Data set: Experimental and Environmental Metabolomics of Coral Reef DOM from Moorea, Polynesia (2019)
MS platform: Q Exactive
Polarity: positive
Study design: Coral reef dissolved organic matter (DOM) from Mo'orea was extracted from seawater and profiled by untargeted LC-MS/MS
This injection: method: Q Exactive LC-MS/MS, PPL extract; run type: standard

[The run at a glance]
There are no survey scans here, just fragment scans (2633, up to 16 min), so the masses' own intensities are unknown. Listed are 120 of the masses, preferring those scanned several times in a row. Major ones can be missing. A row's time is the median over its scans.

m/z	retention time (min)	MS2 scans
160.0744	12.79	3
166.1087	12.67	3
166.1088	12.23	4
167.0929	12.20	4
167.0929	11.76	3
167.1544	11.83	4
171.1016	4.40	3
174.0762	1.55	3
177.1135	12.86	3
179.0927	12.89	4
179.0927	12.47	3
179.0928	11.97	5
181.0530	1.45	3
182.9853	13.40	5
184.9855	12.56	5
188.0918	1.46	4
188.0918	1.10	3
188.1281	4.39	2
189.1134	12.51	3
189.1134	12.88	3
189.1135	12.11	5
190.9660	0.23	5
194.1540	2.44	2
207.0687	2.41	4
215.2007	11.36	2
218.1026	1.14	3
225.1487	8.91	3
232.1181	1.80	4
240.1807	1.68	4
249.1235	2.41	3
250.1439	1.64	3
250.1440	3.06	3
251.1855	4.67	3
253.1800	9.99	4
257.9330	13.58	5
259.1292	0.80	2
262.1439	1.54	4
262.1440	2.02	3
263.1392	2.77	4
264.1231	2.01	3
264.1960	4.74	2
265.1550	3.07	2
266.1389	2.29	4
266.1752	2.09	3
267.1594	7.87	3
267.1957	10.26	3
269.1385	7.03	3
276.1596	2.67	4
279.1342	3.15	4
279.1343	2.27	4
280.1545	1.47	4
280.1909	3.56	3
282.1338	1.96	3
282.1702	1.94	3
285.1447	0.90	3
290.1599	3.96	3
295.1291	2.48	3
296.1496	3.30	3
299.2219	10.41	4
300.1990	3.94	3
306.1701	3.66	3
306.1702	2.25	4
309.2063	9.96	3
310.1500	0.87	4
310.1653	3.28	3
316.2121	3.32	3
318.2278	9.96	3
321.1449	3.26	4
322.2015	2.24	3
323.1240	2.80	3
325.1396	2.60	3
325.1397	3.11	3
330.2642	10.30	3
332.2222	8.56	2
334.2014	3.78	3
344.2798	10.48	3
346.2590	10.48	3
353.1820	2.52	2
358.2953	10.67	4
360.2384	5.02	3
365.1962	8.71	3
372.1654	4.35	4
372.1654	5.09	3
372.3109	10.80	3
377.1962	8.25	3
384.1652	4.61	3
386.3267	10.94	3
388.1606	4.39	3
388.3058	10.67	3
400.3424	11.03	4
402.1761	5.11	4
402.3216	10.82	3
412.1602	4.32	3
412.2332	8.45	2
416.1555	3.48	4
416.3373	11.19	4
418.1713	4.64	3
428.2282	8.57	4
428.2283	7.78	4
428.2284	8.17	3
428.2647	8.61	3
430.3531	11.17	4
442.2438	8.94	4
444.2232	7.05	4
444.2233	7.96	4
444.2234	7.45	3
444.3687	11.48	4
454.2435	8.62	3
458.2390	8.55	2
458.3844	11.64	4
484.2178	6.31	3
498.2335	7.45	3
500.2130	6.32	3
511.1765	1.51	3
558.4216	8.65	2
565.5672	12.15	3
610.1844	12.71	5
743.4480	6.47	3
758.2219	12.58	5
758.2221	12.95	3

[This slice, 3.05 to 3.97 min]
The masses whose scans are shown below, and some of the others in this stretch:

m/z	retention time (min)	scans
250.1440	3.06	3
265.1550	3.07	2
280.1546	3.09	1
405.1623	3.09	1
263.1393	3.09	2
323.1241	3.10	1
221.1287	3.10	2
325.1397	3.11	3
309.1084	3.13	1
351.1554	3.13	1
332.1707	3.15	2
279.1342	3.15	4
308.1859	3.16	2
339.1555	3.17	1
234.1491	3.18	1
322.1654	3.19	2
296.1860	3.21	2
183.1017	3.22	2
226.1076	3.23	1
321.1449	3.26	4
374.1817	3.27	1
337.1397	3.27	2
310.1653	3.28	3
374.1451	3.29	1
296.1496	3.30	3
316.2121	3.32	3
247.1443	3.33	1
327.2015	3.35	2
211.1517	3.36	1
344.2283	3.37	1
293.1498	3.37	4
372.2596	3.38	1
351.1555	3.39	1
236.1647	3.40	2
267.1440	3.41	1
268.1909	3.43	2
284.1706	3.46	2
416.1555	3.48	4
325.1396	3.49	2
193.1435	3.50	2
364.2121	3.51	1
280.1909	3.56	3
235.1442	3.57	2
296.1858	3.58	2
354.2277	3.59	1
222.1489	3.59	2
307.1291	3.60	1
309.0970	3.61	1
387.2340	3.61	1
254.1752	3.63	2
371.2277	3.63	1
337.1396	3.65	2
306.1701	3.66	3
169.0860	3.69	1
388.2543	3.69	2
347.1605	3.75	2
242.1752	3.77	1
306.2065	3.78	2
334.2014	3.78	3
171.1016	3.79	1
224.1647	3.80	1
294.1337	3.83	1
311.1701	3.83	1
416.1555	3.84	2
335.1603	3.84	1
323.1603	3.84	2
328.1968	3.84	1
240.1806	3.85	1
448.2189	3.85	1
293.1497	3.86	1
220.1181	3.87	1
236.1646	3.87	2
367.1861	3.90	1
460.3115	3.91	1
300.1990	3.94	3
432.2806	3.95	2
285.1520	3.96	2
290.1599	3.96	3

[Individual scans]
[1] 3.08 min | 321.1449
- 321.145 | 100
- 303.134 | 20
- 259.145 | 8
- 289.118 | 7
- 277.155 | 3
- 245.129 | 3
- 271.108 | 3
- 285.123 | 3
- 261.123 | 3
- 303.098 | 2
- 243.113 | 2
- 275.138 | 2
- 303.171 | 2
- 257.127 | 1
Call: Ion formula C16H21N2O5+; adduct and structure open.
Peak assignments:
- 243.113 C14H15N2O2+ loss of C2H6O3
- 245.129 C14H17N2O2+ loss of C2H4O3
- 259.145 C15H19N2O2+ loss of CH2O3
- 261.123 C14H17N2O3+ loss of C2H4O2
- 271.108 C15H15N2O3+
- 277.155 C15H21N2O3+ loss of CO2
- 285.123 C16H17N2O3+ loss of 2 H2O
- 289.118 C15H17N2O4+ loss of CH4O
- 303.134 C16H19N2O4+ loss of H2O
- 321.145 C16H21N2O5+ precursor

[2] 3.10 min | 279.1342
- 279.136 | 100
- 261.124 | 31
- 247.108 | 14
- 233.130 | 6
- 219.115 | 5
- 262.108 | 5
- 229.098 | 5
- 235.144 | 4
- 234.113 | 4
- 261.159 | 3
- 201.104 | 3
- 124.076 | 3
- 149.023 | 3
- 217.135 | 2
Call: Tentative composition C14H19N2O4+. Possibly formed in the source.
Peak assignments:
- 124.076 C7H10NO+
- 149.023 C8H5O3+
- 229.098 C13H13N2O2+
- 234.113 C13H16NO3+ loss of CH3NO
- 235.144 C13H19N2O2+ loss of CO2
- 247.108 C13H15N2O3+ loss of CH4O
- 261.124 C14H17N2O3+ loss of H2O
- 262.108 C14H16NO4+ loss of NH3
- 279.136 C14H19N2O4+ precursor

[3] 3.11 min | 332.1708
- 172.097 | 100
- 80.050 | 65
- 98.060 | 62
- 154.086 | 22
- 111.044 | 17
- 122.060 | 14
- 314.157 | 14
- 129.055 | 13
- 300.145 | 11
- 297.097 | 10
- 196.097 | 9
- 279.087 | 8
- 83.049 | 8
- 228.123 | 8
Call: Ion formula C15H26NO7+; adduct and structure open.
Peak assignments:
- 80.050 C5H6N+
- 83.049 C5H7O+
- 98.060 C5H8NO+
- 111.044 C6H7O2+
- 122.060 C7H8NO+
- 129.055 C6H9O3+
- 154.086 C8H12NO2+
- 172.097 C8H14NO3+
- 196.097 C10H14NO3+
- 228.123 C11H18NO4+
- 300.145 C14H22NO6+ loss of CH4O

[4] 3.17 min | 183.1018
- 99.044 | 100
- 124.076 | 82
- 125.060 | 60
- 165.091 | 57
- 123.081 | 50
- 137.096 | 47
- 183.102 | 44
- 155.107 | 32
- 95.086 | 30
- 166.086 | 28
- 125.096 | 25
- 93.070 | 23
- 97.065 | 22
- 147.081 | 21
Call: Ion formula C10H15O3+; adduct and structure open.
Peak assignments:
- 93.070 C7H9+ loss of C3H6O3
- 95.086 C7H11+ loss of C3H4O3
- 97.065 C6H9O+ loss of C4H6O2
- 99.044 C5H7O2+ loss of C5H8O
- 123.081 C8H11O+ loss of C2H4O2
- 125.060 C7H9O2+ loss of C3H6O
- 125.096 C8H13O+ loss of C2H2O2
- 137.096 C9H13O+ loss of CH2O2
- 147.081 C10H11O+ loss of 2 H2O
- 155.107 C9H15O2+ loss of CO
- 165.091 C10H13O2+ loss of H2O
- 183.102 C10H15O3+ precursor

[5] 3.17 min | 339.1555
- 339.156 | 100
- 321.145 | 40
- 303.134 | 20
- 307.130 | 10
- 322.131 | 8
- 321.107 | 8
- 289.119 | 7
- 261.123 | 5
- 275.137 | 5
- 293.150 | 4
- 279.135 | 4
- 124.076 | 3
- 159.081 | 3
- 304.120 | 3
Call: Ion formula C16H23N2O6+; adduct and structure open.
Peak assignments:
- 124.076 C7H10NO+
- 159.081 C11H11O+
- 261.123 C14H17N2O3+ loss of C2H6O3
- 279.135 C14H19N2O4+ loss of C2H4O2
- 289.119 C15H17N2O4+
- 293.150 C15H21N2O4+ loss of CH2O2
- 303.134 C16H19N2O4+ loss of 2 H2O
- 321.145 C16H21N2O5+ loss of H2O
- 339.156 C16H23N2O6+ precursor
Ranked candidates for C16H22N2O6 [M+H]+:
- Pyriferine b, C=C1CCC(OC)C(=O)C1=C(O)C1(C)NC(=O)CCC(N)C(=O)O1, p=0.13
- other, p=0.87

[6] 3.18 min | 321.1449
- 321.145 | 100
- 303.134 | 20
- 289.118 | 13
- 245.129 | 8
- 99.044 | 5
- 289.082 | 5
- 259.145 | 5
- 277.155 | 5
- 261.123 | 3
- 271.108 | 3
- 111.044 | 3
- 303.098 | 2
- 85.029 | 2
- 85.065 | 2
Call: Ion formula C16H21N2O5+; adduct and structure open.
Peak assignments:
- 85.029 C4H5O2+
- 85.065 C5H9O+
- 99.044 C5H7O2+
- 111.044 C6H7O2+
- 245.129 C14H17N2O2+ loss of C2H4O3
- 259.145 C15H19N2O2+ loss of CH2O3
- 261.123 C14H17N2O3+ loss of C2H4O2
- 271.108 C15H15N2O3+
- 277.155 C15H21N2O3+ loss of CO2
- 289.118 C15H17N2O4+ loss of CH4O
- 303.134 C16H19N2O4+ loss of H2O
- 321.145 C16H21N2O5+ precursor

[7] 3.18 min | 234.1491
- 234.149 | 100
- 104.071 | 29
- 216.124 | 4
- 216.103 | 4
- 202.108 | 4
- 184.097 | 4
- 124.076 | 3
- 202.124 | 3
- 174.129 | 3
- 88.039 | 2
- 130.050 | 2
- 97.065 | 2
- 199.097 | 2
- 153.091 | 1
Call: Ion formula C14H20NO2+; adduct and structure open.
Peak assignments:
- 88.039 C3H6NO2+
- 97.065 C6H9O+
- 104.071 C4H10NO2+
- 124.076 C7H10NO+
- 153.091 C9H13O2+ loss of C5H7N
- 174.129 C12H16N+ loss of C2H4O2
- 234.149 C14H20NO2+ precursor

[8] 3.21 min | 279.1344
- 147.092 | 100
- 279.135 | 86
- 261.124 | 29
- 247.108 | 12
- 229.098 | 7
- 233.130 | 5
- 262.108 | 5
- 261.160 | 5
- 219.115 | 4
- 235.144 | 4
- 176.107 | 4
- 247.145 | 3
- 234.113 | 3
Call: Ion formula C14H19N2O4+; adduct and structure open.
Peak assignments:
- 147.092 C9H11N2+
- 229.098 C13H13N2O2+
- 235.144 C13H19N2O2+ loss of CO2
- 247.108 C13H15N2O3+ loss of CH4O
- 261.124 C14H17N2O3+ loss of H2O
- 262.108 C14H16NO4+ loss of NH3
- 279.135 C14H19N2O4+ precursor

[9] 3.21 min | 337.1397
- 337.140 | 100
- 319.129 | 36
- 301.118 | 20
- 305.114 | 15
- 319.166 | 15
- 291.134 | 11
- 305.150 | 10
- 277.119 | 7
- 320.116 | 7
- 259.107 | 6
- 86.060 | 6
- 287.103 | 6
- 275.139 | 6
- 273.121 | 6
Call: Ion formula C16H21N2O6+; adduct and structure open.
Peak assignments:
- 86.060 C4H8NO+
- 259.107 C14H15N2O3+ loss of C2H6O3
- 273.121 C12H19NO6+•
- 275.139 C15H19N2O3+ loss of CH2O3
- 277.119 C14H17N2O4+ loss of C2H4O2
- 287.103 C15H15N2O4+
- 291.134 C15H19N2O4+ loss of CH2O2
- 301.118 C16H17N2O4+ loss of 2 H2O
- 305.114 C15H17N2O5+ loss of CH4O
- 319.129 C16H19N2O5+ loss of H2O
- 337.140 C16H21N2O6+ precursor

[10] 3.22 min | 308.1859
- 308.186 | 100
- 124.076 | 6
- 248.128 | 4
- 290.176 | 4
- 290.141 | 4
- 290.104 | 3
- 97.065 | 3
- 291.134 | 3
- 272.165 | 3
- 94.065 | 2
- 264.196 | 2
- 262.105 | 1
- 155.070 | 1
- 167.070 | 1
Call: Ion formula C17H26NO4+; adduct and structure open.
Peak assignments:
- 94.065 C6H8N+
- 97.065 C6H9O+
- 124.076 C7H10NO+
- 155.070 C8H11O3+
- 167.070 C9H11O3+
- 248.128 C14H18NO3+ loss of C3H8O
- 264.196 C16H26NO2+ loss of CO2
- 272.165 C17H22NO2+ loss of 2 H2O
- 290.176 C17H24NO3+ loss of H2O
- 308.186 C17H26NO4+ precursor

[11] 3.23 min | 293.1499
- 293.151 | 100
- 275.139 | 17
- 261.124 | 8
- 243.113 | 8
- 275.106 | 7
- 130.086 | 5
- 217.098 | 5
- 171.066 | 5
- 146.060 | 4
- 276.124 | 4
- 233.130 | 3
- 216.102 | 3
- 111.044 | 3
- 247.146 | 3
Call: Ion formula C15H21N2O4+; adduct and structure open. Possibly formed in the source.
Peak assignments:
- 111.044 C6H7O2+
- 130.086 C6H12NO2+
- 146.060 C9H8NO+
- 171.066 C8H11O4+
- 216.102 C13H14NO2+ loss of C2H7NO2
- 217.098 C12H13N2O2+ loss of C3H8O2
- 243.113 C14H15N2O2+
- 261.124 C14H17N2O3+ loss of CH4O
- 275.139 C15H19N2O3+ loss of H2O
- 276.124 C15H18NO4+ loss of NH3
- 293.151 C15H21N2O4+ precursor

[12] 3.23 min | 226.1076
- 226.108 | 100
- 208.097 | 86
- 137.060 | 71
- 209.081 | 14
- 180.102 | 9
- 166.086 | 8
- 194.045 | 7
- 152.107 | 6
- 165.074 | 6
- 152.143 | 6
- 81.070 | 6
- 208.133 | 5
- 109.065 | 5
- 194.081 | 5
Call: Likely formula C11H15NO4 ([M+H]+, ion C11H16NO4+).
Peak assignments:
- 81.070 C6H9+
- 109.065 C7H9O+
- 137.060 C8H9O2+ loss of C3H7NO2
- 152.107 C9H14NO+ loss of C2H2O3
- 166.086 C9H12NO2+ loss of C2H4O2
- 180.102 C10H14NO2+ loss of CH2O2
- 194.081 C10H12NO3+ loss of CH4O
- 208.097 C11H14NO3+ loss of H2O
- 209.081 C11H13O4+ loss of NH3
- 226.108 C11H16NO4+ precursor

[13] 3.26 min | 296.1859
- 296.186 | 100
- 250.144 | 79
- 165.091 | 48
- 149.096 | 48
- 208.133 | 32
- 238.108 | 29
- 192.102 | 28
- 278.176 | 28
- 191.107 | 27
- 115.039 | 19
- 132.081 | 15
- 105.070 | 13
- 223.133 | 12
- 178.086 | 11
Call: Ion formula C16H26NO4+; adduct and structure open.
Peak assignments:
- 105.070 C8H9+
- 115.039 C5H7O3+
- 132.081 C9H10N+
- 149.096 C10H13O+
- 165.091 C10H13O2+
- 178.086 C10H12NO2+
- 191.107 C12H15O2+
- 192.102 C11H14NO2+
- 208.133 C12H18NO2+ loss of C4H8O2
- 223.133 C13H19O3+ loss of C3H7NO
- 238.108 C12H16NO4+ loss of C4H10
- 250.144 C14H20NO3+ loss of C2H6O
- 278.176 C16H24NO3+ loss of H2O
- 296.186 C16H26NO4+ precursor

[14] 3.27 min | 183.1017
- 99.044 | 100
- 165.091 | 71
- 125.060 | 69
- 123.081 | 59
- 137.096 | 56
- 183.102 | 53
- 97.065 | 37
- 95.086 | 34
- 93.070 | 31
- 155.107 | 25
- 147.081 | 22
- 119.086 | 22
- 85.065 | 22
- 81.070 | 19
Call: Ion formula C10H15O3+; adduct and structure open.
Peak assignments:
- 81.070 C6H9+
- 85.065 C5H9O+ loss of C5H6O2
- 93.070 C7H9+ loss of C3H6O3
- 95.086 C7H11+ loss of C3H4O3
- 97.065 C6H9O+ loss of C4H6O2
- 99.044 C5H7O2+ loss of C5H8O
- 119.086 C9H11+ loss of CH2O2 + H2O
- 123.081 C8H11O+ loss of C2H4O2
- 125.060 C7H9O2+ loss of C3H6O
- 137.096 C9H13O+ loss of CH2O2
- 147.081 C10H11O+ loss of 2 H2O
- 155.107 C9H15O2+ loss of CO
- 165.091 C10H13O2+ loss of H2O
- 183.102 C10H15O3+ precursor

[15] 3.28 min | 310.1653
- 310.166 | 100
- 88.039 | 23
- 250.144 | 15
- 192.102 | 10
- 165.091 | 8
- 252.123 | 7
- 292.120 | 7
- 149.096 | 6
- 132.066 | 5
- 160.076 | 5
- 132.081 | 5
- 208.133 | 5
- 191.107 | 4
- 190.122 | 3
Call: Ion formula C16H24NO5+; adduct and structure open.
Peak assignments:
- 88.039 C3H6NO2+
- 132.066 C5H10NO3+
- 132.081 C9H10N+
- 149.096 C10H13O+
- 160.076 C10H10NO+
- 165.091 C10H13O2+
- 190.122 C12H16NO+
- 191.107 C12H15O2+
- 192.102 C11H14NO2+
- 208.133 C12H18NO2+
- 250.144 C14H20NO3+ loss of C2H4O2
- 252.123 C13H18NO4+ loss of C3H6O
- 310.166 C16H24NO5+ precursor

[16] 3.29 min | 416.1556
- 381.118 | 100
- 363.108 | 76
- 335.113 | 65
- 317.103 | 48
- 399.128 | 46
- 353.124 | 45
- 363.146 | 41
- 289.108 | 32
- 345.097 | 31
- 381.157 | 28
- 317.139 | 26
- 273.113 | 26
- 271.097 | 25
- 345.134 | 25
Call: Likely formula C18H22O10 ([M+NH4]+, ion C18H26NO10+).
Peak assignments:
- 271.097 C16H15O4+
- 273.113 C16H17O4+
- 289.108 C16H17O5+
- 317.103 C17H17O6+
- 335.113 C17H19O7+
- 345.097 C18H17O7+
- 353.124 C17H21O8+ loss of CH5NO2
- 363.108 C18H19O8+ loss of 2 H2O + NH3
- 381.118 C18H21O9+ loss of H2O + NH3
- 399.128 C18H23O10+ loss of NH3

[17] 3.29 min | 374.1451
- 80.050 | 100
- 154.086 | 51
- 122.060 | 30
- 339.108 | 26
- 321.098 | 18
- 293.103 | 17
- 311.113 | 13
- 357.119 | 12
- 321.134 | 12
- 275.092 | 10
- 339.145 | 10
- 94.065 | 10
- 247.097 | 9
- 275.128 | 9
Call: Tentative composition C16H24NO9+.
Peak assignments:
- 154.086 C8H12NO2+
- 247.097 C14H15O4+
- 275.092 C15H15O5+
- 293.103 C15H17O6+
- 311.113 C15H19O7+ loss of CH5NO2
- 321.098 C16H17O7+ loss of 2 H2O + NH3
- 339.108 C16H19O8+ loss of H2O + NH3
- 357.119 C16H21O9+ loss of NH3

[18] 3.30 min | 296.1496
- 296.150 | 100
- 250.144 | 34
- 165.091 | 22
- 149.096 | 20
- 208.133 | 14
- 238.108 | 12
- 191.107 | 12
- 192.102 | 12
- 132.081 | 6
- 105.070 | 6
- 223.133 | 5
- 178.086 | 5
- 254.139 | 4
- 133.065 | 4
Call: Likely formula C15H21NO5 ([M+H]+, ion C15H22NO5+).
Peak assignments:
- 105.070 C8H9+
- 132.081 C9H10N+
- 133.065 C9H9O+
- 149.096 C10H13O+
- 165.091 C10H13O2+
- 178.086 C10H12NO2+
- 191.107 C12H15O2+
- 192.102 C11H14NO2+
- 208.133 C12H18NO2+ loss of C3H4O3
- 223.133 C13H19O3+ loss of C2H3NO2
- 238.108 C12H16NO4+ loss of C3H6O
- 250.144 C14H20NO3+ loss of CH2O2
- 254.139 C13H20NO4+ loss of C2H2O
- 296.150 C15H22NO5+ precursor

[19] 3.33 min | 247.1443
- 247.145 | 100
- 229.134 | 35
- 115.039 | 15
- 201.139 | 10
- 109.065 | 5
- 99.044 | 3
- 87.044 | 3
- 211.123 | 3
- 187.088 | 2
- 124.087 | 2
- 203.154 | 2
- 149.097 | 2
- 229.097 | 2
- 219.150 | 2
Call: Ion formula C14H19N2O2+; adduct and structure open.
Peak assignments:
- 87.044 C4H7O2+
- 99.044 C5H7O2+
- 109.065 C7H9O+
- 149.097 C10H13O+ loss of C4H6N2O
- 187.088 C11H11N2O+ loss of C3H8O
- 201.139 C13H17N2+ loss of CH2O2
- 203.154 C13H19N2+ loss of CO2
- 211.123 C14H15N2+ loss of 2 H2O
- 219.150 C13H19N2O+ loss of CO
- 229.134 C14H17N2O+ loss of H2O
- 247.145 C14H19N2O2+ precursor

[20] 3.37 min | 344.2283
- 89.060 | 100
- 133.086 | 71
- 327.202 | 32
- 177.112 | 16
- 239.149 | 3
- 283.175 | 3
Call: [M+NH4]+ of C14H30O8: heptaethylene glycol, OCCOCCOCCOCCOCCOCCOCCO. Likely class: Organooxygen compounds.
Peak assignments:
- 89.060 C4H9O2+ from *CCOCCO
- 133.086 C6H13O3+ from *CCOCCOCCO
- 177.112 C8H17O4+ from *CCOCCOCCOCCO
- 327.202 C14H31O8+ loss of NH3
Ranked candidates for C14H30O8 [M+NH4]+:
- heptaethylene glycol, OCCOCCOCCOCCOCCOCCOCCO, p=0.96
- other, p=0.04

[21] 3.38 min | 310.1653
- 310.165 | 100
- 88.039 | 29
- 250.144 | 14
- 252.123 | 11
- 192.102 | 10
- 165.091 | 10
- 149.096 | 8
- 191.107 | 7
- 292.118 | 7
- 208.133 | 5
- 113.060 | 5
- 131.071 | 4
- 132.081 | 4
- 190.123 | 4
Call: Ion formula C16H24NO5+; adduct and structure open.
Peak assignments:
- 88.039 C3H6NO2+
- 113.060 C6H9O2+
- 131.071 C6H11O3+
- 132.081 C9H10N+
- 149.096 C10H13O+
- 165.091 C10H13O2+
- 190.123 C12H16NO+
- 191.107 C12H15O2+
- 192.102 C11H14NO2+
- 208.133 C12H18NO2+
- 250.144 C14H20NO3+ loss of C2H4O2
- 252.123 C13H18NO4+ loss of C3H6O
- 310.165 C16H24NO5+ precursor

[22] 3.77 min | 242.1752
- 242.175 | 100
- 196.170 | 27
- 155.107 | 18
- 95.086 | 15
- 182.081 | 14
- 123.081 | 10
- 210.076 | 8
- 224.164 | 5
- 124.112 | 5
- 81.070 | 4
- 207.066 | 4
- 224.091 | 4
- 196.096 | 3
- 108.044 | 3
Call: Likely formula C13H23NO3 ([M+H]+, ion C13H24NO3+).
Peak assignments:
- 81.070 C6H9+
- 95.086 C7H11+
- 108.044 C6H6NO+
- 123.081 C8H11O+
- 124.112 C8H14N+
- 155.107 C9H15O2+ loss of C4H9NO
- 196.170 C12H22NO+ loss of CH2O2
- 224.164 C13H22NO2+ loss of H2O
- 242.175 C13H24NO3+ precursor

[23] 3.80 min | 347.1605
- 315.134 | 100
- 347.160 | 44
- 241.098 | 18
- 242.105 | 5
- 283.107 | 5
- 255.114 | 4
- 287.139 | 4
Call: Tentatively COc1cc(-c2nc3c(n2O)C(=O)CC(C)(C)C3)cc(OC)c1OC or a related isomer (C18H22N2O5, [M+H]+).
Peak assignments:
- 241.098 C14H13N2O2+
- 283.107 C16H15N2O3+
- 315.134 C17H19N2O4+ loss of CH4O
- 347.160 C18H23N2O5+ precursor

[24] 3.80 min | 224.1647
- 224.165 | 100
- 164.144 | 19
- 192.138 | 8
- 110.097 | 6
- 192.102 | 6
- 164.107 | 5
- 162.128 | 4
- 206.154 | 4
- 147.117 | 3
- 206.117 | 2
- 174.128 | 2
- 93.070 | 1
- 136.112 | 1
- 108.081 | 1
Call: Tentative composition C13H22NO2+.
Peak assignments:
- 93.070 C7H9+
- 108.081 C7H10N+
- 110.097 C7H12N+
- 136.112 C9H14N+ loss of C4H8O2
- 147.117 C11H15+ loss of C2H7NO2
- 162.128 C11H16N+ loss of C2H6O2
- 164.107 C10H14NO+ loss of C3H8O
- 164.144 C11H18N+ loss of C2H4O2
- 174.128 C12H16N+
- 192.138 C12H18NO+ loss of CH4O
- 206.154 C13H20NO+ loss of H2O
- 224.165 C13H22NO2+ precursor

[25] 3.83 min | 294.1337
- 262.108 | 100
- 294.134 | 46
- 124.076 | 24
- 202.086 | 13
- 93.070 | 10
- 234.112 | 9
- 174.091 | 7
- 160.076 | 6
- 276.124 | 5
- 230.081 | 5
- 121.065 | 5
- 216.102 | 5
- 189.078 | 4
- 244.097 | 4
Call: Likely formula C15H19NO5 ([M+H]+, ion C15H20NO5+).
Peak assignments:
- 93.070 C7H9+
- 121.065 C8H9O+
- 124.076 C7H10NO+
- 160.076 C10H10NO+
- 174.091 C11H12NO+
- 202.086 C12H12NO2+ loss of C3H8O3
- 216.102 C13H14NO2+ loss of C2H6O3
- 230.081 C13H12NO3+
- 234.112 C13H16NO3+ loss of C2H4O2
- 262.108 C14H16NO4+ loss of CH4O
- 276.124 C15H18NO4+ loss of H2O
- 294.134 C15H20NO5+ precursor

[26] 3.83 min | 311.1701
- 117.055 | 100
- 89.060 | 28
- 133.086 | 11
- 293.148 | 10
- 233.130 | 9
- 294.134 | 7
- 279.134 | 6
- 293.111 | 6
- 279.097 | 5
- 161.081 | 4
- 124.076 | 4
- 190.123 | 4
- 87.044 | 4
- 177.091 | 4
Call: Tentatively COC(=O)COCCOCCOCCOCCOCCO or a related isomer (C13H26O8, [M+H]+).
Peak assignments:
- 89.060 C4H9O2+
- 117.055 C5H9O3+
- 133.086 C6H13O3+
- 161.081 C7H13O4+
Ranked candidates for C13H26O8 [M+H]+:
- COC(=O)COCCOCCOCCOCCOCCO, p=0.21
- other, p=0.79

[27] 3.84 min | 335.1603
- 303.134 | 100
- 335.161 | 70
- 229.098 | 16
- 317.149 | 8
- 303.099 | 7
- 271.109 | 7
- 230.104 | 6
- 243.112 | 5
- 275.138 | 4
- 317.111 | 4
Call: Ion formula C17H23N2O5+; adduct and structure open.
Peak assignments:
- 229.098 C13H13N2O2+
- 243.112 C14H15N2O2+ loss of C3H8O3
- 271.109 C15H15N2O3+
- 275.138 C15H19N2O3+ loss of C2H4O2
- 303.134 C16H19N2O4+ loss of CH4O
- 335.161 C17H23N2O5+ precursor

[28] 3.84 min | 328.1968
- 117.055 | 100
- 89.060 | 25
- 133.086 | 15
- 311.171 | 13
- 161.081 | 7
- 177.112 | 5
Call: Appears at about the same time as scan 26, and the two masses fit one molecule, C13H26O8, as [M+H]+ there and [M+NH4]+ here. [M+NH4]+ of C13H26O8, probably COC(=O)COCCOCCOCCOCCOCCO. Likely class: Carboxylic acids and derivatives.
Peak assignments:
- 89.060 C4H9O2+ from *CCOCCO
- 117.055 C5H9O3+
- 133.086 C6H13O3+ from *CCOCCOCCO
- 161.081 C7H13O4+
- 177.112 C8H17O4+ from *CCOCCOCCOCCO
- 311.171 C13H27O8+ loss of NH3
Ranked candidates for C13H26O8 [M+NH4]+:
- COC(=O)COCCOCCOCCOCCOCCO, p=0.73
- other, p=0.27

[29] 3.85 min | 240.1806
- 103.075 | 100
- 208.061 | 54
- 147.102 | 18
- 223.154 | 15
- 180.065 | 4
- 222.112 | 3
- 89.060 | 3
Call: [M+NH4]+ of C10H22O5, probably Tetraglyme, COCCOCCOCCOCCOC. Likely class: Organooxygen compounds.
Peak assignments:
- 103.075 C5H11O2+ from *CCOCCOC
- 147.102 C7H15O3+ from *CCOCCOCCOC
- 223.154 C10H23O5+ loss of NH3
Ranked candidates for C10H22O5 [M+NH4]+:
- Tetraglyme, COCCOCCOCCOCCOC, p=0.87
- other, p=0.13

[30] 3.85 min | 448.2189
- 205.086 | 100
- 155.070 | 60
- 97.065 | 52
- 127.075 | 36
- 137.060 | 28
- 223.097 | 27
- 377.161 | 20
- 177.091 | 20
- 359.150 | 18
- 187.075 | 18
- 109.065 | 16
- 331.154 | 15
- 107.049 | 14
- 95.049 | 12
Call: Likely formula C20H30O10 ([M+NH4]+, ion C20H34NO10+).
Peak assignments:
- 95.049 C6H7O+
- 97.065 C6H9O+
- 107.049 C7H7O+
- 109.065 C7H9O+
- 127.075 C7H11O2+
- 137.060 C8H9O2+
- 155.070 C8H11O3+
- 177.091 C11H13O2+
- 187.075 C12H11O2+
- 205.086 C12H13O3+
- 223.097 C12H15O4+
- 331.154 C19H23O5+
- 359.150 C20H23O6+

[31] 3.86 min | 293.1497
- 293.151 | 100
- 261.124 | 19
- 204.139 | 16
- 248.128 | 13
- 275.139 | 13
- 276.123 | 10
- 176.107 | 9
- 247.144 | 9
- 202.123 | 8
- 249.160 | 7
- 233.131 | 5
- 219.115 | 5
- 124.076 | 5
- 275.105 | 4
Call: Ion formula C15H21N2O4+; adduct and structure open.
Peak assignments:
- 124.076 C7H10NO+
- 176.107 C11H14NO+
- 202.123 C13H16NO+ loss of C2H5NO3
- 204.139 C13H18NO+ loss of C2H3NO3
- 247.144 C14H19N2O2+ loss of CH2O2
- 248.128 C14H18NO3+ loss of CH3NO
- 249.160 C14H21N2O2+ loss of CO2
- 261.124 C14H17N2O3+ loss of CH4O
- 275.139 C15H19N2O3+ loss of H2O
- 276.123 C15H18NO4+ loss of NH3
- 293.151 C15H21N2O4+ precursor

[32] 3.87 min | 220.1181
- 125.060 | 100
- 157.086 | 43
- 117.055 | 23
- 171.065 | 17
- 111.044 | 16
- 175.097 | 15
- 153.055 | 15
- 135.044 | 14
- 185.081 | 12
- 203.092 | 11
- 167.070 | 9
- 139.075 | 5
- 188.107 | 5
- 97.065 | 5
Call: Ion formula C9H18NO5+; adduct and structure open.
Peak assignments:
- 97.065 C6H9O+
- 111.044 C6H7O2+
- 117.055 C5H9O3+
- 125.060 C7H9O2+
- 135.044 C8H7O2+
- 139.075 C8H11O2+
- 153.055 C8H9O3+
- 157.086 C8H13O3+ loss of CH5NO2
- 167.070 C9H11O3+ loss of 2 H2O + NH3
- 171.065 C8H11O4+
- 175.097 C8H15O4+ loss of CH3NO
- 185.081 C9H13O4+ loss of H2O + NH3
- 203.092 C9H15O5+ loss of NH3

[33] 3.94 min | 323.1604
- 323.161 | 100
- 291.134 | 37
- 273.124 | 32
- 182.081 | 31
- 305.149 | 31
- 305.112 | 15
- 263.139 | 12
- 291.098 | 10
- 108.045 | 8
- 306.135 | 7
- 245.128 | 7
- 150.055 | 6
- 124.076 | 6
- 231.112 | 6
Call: Ion formula C16H23N2O5+; adduct and structure open.
Peak assignments:
- 108.045 C6H6NO+
- 124.076 C7H10NO+
- 150.055 C8H8NO2+
- 182.081 C9H12NO3+
- 231.112 C13H15N2O2+ loss of C3H8O3
- 245.128 C14H17N2O2+ loss of C2H6O3
- 263.139 C14H19N2O3+ loss of C2H4O2
- 273.124 C15H17N2O3+
- 291.134 C15H19N2O4+ loss of CH4O
- 305.149 C16H21N2O4+ loss of H2O
- 306.135 C16H20NO5+ loss of NH3
- 323.161 C16H23N2O5+ precursor

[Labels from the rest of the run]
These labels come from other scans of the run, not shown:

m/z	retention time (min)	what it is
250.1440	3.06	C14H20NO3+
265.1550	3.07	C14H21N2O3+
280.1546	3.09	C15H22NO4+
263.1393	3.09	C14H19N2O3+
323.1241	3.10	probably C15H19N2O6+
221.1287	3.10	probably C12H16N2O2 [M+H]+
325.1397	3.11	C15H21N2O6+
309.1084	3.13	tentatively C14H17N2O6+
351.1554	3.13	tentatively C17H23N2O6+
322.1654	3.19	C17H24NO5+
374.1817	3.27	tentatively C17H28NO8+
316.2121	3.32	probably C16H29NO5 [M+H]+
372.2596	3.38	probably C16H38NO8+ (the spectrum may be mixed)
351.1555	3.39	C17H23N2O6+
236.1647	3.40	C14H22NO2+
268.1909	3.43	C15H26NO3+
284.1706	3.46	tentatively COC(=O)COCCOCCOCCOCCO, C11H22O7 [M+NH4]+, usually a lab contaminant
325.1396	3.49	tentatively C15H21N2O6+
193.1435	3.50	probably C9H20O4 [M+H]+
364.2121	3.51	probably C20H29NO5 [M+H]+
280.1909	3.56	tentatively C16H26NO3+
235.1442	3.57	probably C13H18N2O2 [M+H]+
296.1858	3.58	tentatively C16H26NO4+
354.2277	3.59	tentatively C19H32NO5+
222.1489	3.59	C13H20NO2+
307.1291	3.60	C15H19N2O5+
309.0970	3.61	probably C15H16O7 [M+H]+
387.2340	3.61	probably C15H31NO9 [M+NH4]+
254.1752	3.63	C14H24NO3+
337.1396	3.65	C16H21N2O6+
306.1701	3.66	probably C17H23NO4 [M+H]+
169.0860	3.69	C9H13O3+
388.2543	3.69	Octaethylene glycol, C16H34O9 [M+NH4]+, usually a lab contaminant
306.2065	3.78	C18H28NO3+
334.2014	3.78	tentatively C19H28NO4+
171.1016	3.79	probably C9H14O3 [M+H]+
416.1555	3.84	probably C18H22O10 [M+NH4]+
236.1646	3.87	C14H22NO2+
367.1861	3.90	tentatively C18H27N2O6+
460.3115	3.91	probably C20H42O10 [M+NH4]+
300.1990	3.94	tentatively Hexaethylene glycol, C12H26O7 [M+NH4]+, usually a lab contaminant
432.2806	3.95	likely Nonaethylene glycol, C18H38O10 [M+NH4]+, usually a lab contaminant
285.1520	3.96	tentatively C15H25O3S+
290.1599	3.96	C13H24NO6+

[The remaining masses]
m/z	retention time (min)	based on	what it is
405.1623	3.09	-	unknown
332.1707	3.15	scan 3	C15H26NO7+
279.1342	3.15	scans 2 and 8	tentatively C14H19N2O4+
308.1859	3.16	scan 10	C17H26NO4+
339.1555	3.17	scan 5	C16H23N2O6+
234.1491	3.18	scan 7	C14H20NO2+
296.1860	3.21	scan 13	C16H26NO4+
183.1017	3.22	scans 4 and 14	C10H15O3+
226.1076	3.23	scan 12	probably C11H15NO4 [M+H]+
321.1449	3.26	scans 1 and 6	C16H21N2O5+
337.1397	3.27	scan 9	C16H21N2O6+
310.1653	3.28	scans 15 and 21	C16H24NO5+
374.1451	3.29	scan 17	tentatively C16H24NO9+
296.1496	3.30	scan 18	probably C15H21NO5 [M+H]+
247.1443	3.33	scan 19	C14H19N2O2+
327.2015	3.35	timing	probably [M+H]+ of the molecule that gives 344.2283 (heptaethylene glycol), usually a lab contaminant
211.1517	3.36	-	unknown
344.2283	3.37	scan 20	heptaethylene glycol, C14H30O8 [M+NH4]+, usually a lab contaminant
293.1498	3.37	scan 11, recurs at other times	C15H21N2O4+ (perhaps background, or a peak's tail)
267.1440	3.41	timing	probably [M+H]+ of the molecule that gives 284.1706 (tentatively COC(=O)COCCOCCOCCOCCO), usually a lab contaminant
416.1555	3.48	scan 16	probably C18H22O10 [M+NH4]+
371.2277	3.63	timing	probably [M+H]+ of the molecule that gives 388.2543 (Octaethylene glycol), usually a lab contaminant
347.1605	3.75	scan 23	tentatively COc1cc(-c2nc3c(n2O)C(=O)CC(C)(C)C3)cc(OC)c1OC or an isomer, C18H22N2O5 [M+H]+
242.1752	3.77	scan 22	probably C13H23NO3 [M+H]+
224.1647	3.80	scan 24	tentatively C13H22NO2+
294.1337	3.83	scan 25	probably C15H19NO5 [M+H]+
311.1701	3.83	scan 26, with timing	probably [M+H]+ of the molecule that gives 328.1968 (likely COC(=O)COCCOCCOCCOCCOCCO), usually a lab contaminant
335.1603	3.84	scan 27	C17H23N2O5+
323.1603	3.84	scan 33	C16H23N2O5+
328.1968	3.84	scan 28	likely COC(=O)COCCOCCOCCOCCOCCO, C13H26O8 [M+NH4]+, usually a lab contaminant
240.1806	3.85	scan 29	likely Tetraglyme, C10H22O5 [M+NH4]+, usually a lab contaminant
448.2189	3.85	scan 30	probably C20H30O10 [M+NH4]+
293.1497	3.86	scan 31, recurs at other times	C15H21N2O4+ (perhaps background, or a peak's tail)
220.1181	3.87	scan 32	C9H18NO5+

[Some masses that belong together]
- At 3.37 min, 2 masses probably come from one molecule, heptaethylene glycol (C14H30O8), usually a lab contaminant: 344.2283 [M+NH4]+ and 327.2015 [M+H]+.
- At 3.46 min, 2 masses probably come from one molecule, tentatively COC(=O)COCCOCCOCCOCCO (C11H22O7), usually a lab contaminant: 284.1706 [M+NH4]+ and 267.1440 [M+H]+.
- At 3.69 min, 2 masses probably come from one molecule, Octaethylene glycol (C16H34O9), usually a lab contaminant: 388.2543 [M+NH4]+ and 371.2277 [M+H]+.
- At 3.84 min, 2 masses probably come from one molecule, likely COC(=O)COCCOCCOCCOCCOCCO (C13H26O8), usually a lab contaminant: 328.1968 [M+NH4]+ and 311.1701 [M+H]+.